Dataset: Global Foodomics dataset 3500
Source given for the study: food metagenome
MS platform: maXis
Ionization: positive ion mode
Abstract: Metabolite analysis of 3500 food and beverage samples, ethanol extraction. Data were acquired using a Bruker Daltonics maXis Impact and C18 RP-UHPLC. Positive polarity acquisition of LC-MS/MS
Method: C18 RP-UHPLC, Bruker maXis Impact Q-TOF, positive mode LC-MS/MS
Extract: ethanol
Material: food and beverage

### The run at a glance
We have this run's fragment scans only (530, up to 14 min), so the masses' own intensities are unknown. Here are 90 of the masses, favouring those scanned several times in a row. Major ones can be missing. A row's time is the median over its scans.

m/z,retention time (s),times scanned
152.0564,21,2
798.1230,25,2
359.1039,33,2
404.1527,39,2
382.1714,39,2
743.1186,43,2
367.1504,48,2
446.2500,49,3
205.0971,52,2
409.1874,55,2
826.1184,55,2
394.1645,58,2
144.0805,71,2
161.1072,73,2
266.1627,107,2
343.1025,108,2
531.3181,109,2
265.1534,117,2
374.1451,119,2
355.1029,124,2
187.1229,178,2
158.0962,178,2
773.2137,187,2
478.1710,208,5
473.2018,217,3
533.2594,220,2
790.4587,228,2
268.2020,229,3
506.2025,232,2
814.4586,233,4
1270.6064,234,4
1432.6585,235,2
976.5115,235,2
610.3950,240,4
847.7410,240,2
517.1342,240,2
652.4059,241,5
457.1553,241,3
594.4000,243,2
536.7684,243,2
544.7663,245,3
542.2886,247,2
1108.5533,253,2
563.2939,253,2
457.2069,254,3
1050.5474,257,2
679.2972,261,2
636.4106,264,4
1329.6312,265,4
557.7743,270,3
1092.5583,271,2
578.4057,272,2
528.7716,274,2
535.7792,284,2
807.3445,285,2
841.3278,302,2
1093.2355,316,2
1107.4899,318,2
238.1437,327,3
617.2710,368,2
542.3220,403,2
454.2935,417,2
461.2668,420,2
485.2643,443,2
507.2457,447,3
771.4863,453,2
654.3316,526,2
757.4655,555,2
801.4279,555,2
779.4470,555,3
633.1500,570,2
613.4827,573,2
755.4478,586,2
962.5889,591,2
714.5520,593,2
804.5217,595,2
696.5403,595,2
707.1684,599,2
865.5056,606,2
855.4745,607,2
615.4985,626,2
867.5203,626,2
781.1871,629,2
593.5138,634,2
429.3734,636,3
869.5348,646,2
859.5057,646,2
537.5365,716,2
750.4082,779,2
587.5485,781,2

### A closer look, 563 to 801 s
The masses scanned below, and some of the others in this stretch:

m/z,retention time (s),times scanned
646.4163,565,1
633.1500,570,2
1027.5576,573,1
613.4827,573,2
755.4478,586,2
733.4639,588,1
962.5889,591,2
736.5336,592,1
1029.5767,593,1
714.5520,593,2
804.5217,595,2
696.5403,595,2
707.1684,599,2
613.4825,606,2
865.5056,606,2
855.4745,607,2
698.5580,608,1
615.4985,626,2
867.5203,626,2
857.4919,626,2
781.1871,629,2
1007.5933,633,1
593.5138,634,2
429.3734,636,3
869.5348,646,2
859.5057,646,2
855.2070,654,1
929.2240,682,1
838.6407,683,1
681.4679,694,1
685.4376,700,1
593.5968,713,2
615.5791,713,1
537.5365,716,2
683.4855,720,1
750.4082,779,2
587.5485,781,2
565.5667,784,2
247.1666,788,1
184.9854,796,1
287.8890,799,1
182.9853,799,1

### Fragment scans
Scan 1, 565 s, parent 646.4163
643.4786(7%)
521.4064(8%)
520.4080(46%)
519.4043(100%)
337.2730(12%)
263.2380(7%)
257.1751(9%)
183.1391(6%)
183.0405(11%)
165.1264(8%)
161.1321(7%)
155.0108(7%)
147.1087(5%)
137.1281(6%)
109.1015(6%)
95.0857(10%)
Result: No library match. Formula: undetermined. Fragments with one fitting formula: 161.1321 C12H17+, 109.1015 C8H13+, 95.0857 C7H11+.

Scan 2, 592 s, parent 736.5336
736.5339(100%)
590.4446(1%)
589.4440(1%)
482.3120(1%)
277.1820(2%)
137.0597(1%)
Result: Ion formula probably C40H75NNaO9+. (p = 0.81). Likely class: Sphingolipids. A better scan would help confirm this.
Assigned peaks: 137.0597 = C8H9O2+; 277.1820 = C20H23N+•; 482.3120 = C26H44NO7+; 589.4440 = C34H62NaO6+; 736.5339 = precursor

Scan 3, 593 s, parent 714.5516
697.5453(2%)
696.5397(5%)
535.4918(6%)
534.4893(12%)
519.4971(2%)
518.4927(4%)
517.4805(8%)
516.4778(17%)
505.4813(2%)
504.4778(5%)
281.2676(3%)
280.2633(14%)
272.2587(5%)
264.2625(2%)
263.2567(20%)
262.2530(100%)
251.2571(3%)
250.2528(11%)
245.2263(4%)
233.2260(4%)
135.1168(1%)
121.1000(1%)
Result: A weak lead: HexCer 34:2;O3, C40H75NO9, [M+H]+. (p = 0.53).
Assigned peaks: 250.2528 = C17H32N+; 262.2530 = C18H32N+; 272.2587 = C16H34NO2+; 280.2633 = C18H34NO+; 504.4778 = C33H62NO2+; 516.4778 = C34H62NO2+; 518.4927 = C34H64NO2+; 534.4893 = C34H64NO3+; 696.5397 = C40H74NO8+ (H2O lost)

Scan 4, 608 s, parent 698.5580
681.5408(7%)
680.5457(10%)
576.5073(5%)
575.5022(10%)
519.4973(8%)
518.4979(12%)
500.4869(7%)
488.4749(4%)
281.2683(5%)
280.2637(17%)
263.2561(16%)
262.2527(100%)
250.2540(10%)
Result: A weak lead: HexCer 34:2;O2, C40H75NO8, [M+H]+. A better scan would help confirm this. (p = 0.54).
Assigned peaks: 262.2527 = C18H32N+; 280.2637 = C18H34NO+; 575.5022 = C37H67O4+; 680.5457 = C40H74NO7+ (H2O lost)

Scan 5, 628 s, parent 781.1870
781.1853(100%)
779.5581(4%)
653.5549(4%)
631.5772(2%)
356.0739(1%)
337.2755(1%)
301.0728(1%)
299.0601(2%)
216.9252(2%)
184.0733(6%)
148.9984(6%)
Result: Likely siloxane background ion. A better scan would help confirm this. (p = 0.93)

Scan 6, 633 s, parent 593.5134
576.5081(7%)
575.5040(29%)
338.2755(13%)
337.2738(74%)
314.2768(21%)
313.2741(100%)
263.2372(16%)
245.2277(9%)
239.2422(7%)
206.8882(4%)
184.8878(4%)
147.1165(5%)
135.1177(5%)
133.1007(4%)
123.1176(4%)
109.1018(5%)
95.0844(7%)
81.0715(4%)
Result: Ion formula probably C37H69O5+.
Assigned peaks: 109.1018 = C8H13+; 147.1165 = C11H15+; 263.2372 = C18H31O+; 313.2741 = C19H37O3+; 337.2738 = C21H37O3+; 575.5040 = C37H67O4+ (H2O lost)

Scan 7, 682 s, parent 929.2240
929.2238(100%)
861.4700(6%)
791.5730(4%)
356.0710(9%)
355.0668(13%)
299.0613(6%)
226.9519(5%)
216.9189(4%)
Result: Likely siloxane background ion. A better scan would help confirm this. (p = 0.93)

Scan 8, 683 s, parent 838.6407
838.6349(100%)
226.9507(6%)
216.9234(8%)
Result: The ion is C46H89NNaO10+. Another ion of the same compound would help confirm this.

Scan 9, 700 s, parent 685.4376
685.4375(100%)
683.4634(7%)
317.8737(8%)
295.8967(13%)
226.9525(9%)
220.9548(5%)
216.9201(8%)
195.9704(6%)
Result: Ion formula probably C42H63NaO4P+. Another ion of the same compound would help confirm this.

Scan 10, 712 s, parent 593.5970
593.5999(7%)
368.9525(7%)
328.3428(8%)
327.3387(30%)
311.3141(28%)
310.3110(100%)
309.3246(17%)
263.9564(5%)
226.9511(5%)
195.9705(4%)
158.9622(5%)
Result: Tentatively CCCCCCCCCCCCCCCCCC(=O)NCCNC(=O)CCCCCCCCCCCCCCCCC or a related isomer (C38H76N2O2, [M+H]+). A better scan would help confirm this. (p = 0.68).
Assigned peaks: 309.3246 = C20H41N2+; 310.3110 = C20H40NO+; 593.5999 = precursor

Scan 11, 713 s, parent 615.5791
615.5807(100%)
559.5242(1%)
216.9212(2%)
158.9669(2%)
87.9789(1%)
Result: Elutes with scan 10, and together they fit one molecule, C38H76N2O2, as [M+H]+ there and [M+Na]+ here. From this scan alone: Likely inorganic or metal-containing ion. (p = 0.65)

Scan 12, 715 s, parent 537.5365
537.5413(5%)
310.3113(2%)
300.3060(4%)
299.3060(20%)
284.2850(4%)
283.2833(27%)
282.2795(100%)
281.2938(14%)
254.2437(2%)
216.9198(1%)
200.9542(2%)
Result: Tentatively N-[2-(hexadecanoylamino)ethyl]hexadecanamide, CCCCCCCCCCCCCCCC(=O)NCCNC(=O)CCCCCCCCCCCCCCC or a related isomer (C34H68N2O2, [M+H]+). (p = 0.68).
Assigned peaks: 281.2938 = C18H37N2+; 282.2795 = C18H36NO+; 299.3060 = C18H39N2O+

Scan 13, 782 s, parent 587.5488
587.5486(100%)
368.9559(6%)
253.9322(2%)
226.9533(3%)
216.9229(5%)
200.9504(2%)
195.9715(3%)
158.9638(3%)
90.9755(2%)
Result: The ion is C36H72N2NaO2+. Another ion of the same compound would help confirm this.

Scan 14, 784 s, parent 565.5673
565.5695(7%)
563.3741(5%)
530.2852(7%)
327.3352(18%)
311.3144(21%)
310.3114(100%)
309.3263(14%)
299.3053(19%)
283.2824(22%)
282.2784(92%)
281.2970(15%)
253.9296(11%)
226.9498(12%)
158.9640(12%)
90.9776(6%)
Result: Tentatively N-[2-(hexadecanoylamino)ethyl]octadecanamide, CCCCCCCCCCCCCCCCCC(=O)NCCNC(=O)CCCCCCCCCCCCCCC or a related isomer (C36H72N2O2, [M+H]+). (p = 0.55). Likely class: Fatty Acyls.
Assigned peaks: 282.2784 = C18H36NO+; 299.3053 = C18H39N2O+; 309.3263 = C20H41N2+; 310.3114 = C20H40NO+; 327.3352 = C20H43N2O+; 565.5695 = precursor

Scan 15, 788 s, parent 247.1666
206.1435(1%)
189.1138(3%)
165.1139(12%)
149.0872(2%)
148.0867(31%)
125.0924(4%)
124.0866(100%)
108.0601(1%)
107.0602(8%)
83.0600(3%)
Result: Ion formula probably C12H19N6+. (p = 0.74).
Assigned peaks: 107.0602 = C6H7N2+; 124.0866 = C6H10N3+; 148.0867 = C8H10N3+ (C4H9N3 lost); 165.1139 = C8H13N4+ (C4H6N2 lost)

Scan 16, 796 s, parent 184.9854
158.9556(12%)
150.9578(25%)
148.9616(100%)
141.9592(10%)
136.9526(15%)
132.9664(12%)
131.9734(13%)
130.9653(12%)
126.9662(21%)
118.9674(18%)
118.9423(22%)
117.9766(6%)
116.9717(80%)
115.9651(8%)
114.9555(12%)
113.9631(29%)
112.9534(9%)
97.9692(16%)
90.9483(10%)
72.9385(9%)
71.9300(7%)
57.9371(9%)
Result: Likely inorganic or metal-containing ion. (p = 0.80)

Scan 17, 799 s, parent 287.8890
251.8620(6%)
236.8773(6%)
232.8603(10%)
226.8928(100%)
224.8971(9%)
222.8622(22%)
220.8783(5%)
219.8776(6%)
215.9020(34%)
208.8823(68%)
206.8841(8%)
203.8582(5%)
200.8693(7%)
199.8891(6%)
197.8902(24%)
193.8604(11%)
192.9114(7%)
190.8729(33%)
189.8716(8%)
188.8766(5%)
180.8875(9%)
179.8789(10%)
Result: Likely inorganic or metal-containing ion. (p = 0.80)

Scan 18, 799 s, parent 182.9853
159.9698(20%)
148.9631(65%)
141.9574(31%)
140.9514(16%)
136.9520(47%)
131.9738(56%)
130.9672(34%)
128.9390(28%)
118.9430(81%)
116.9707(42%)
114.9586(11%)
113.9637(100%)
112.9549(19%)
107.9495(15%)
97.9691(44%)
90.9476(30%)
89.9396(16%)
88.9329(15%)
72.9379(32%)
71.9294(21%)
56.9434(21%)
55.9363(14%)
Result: Likely inorganic or metal-containing ion. (p = 0.80)

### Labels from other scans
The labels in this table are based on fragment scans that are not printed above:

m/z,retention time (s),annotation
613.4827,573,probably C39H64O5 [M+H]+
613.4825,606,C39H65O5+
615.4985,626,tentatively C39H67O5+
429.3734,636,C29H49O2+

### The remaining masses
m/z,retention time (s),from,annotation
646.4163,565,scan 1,unknown
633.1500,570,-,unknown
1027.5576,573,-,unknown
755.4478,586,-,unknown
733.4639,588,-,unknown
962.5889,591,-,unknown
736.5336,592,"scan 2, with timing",probably [M+Na]+ of the molecule that gives 714.5520 (tentatively HexCer 34:2;O3)
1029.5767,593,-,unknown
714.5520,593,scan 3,"tentatively HexCer 34:2;O3, C40H75NO9 [M+H]+"
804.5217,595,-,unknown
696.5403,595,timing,probably [M+H-H2O]+ of the molecule that gives 714.5520 (tentatively HexCer 34:2;O3)
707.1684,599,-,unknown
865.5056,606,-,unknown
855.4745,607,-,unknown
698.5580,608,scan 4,"tentatively HexCer 34:2;O2, C40H75NO8 [M+H]+"
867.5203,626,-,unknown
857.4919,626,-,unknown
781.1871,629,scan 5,probably a siloxane background ion
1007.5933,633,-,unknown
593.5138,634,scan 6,tentatively C37H69O5+
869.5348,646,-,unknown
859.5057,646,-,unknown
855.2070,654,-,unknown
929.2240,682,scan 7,probably a siloxane background ion
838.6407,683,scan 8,probably C46H89NNaO10+
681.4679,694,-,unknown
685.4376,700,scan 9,tentatively C42H63NaO4P+
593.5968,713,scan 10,"tentatively CCCCCCCCCCCCCCCCCC(=O)NCCNC(=O)CCCCCCCCCCCCCCCCC or an isomer, C38H76N2O2 [M+H]+, usually a lab contaminant"
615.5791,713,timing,"probably [M+Na]+ of the molecule that gives 593.5968 (C38H76N2O2), usually a lab contaminant"
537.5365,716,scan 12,"tentatively N-[2-(hexadecanoylamino)ethyl]hexadecanamide or an isomer, C34H68N2O2 [M+H]+, usually a lab contaminant"
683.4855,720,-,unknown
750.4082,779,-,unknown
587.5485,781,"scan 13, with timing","probably [M+Na]+ of the molecule that gives 565.5667 (tentatively N-[2-(hexadecanoylamino)ethyl]octadecanamide or an isomer), usually a lab contaminant"
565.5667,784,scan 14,"tentatively N-[2-(hexadecanoylamino)ethyl]octadecanamide or an isomer, C36H72N2O2 [M+H]+, usually a lab contaminant"
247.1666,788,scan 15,tentatively C12H19N6+
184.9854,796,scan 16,probably an inorganic or metal-containing ion
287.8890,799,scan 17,probably an inorganic or metal-containing ion
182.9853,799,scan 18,probably an inorganic or metal-containing ion

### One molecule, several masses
- At 593 s, 3 masses probably come from one molecule, tentatively HexCer 34:2;O3 (C40H75NO9): 714.5520 [M+H]+, 736.5336 [M+Na]+ and 696.5403 [M+H-H2O]+.
- At 713 s, 2 masses probably come from one molecule, tentatively CCCCCCCCCCCCCCCCCC(=O)NCCNC(=O)CCCCCCCCCCCCCCCCC or an isomer (C38H76N2O2), usually a lab contaminant: 593.5968 [M+H]+ and 615.5791 [M+Na]+.
- At 784 s, 2 masses probably come from one molecule, tentatively N-[2-(hexadecanoylamino)ethyl]octadecanamide or an isomer (C36H72N2O2), usually a lab contaminant: 565.5667 [M+H]+ and 587.5485 [M+Na]+.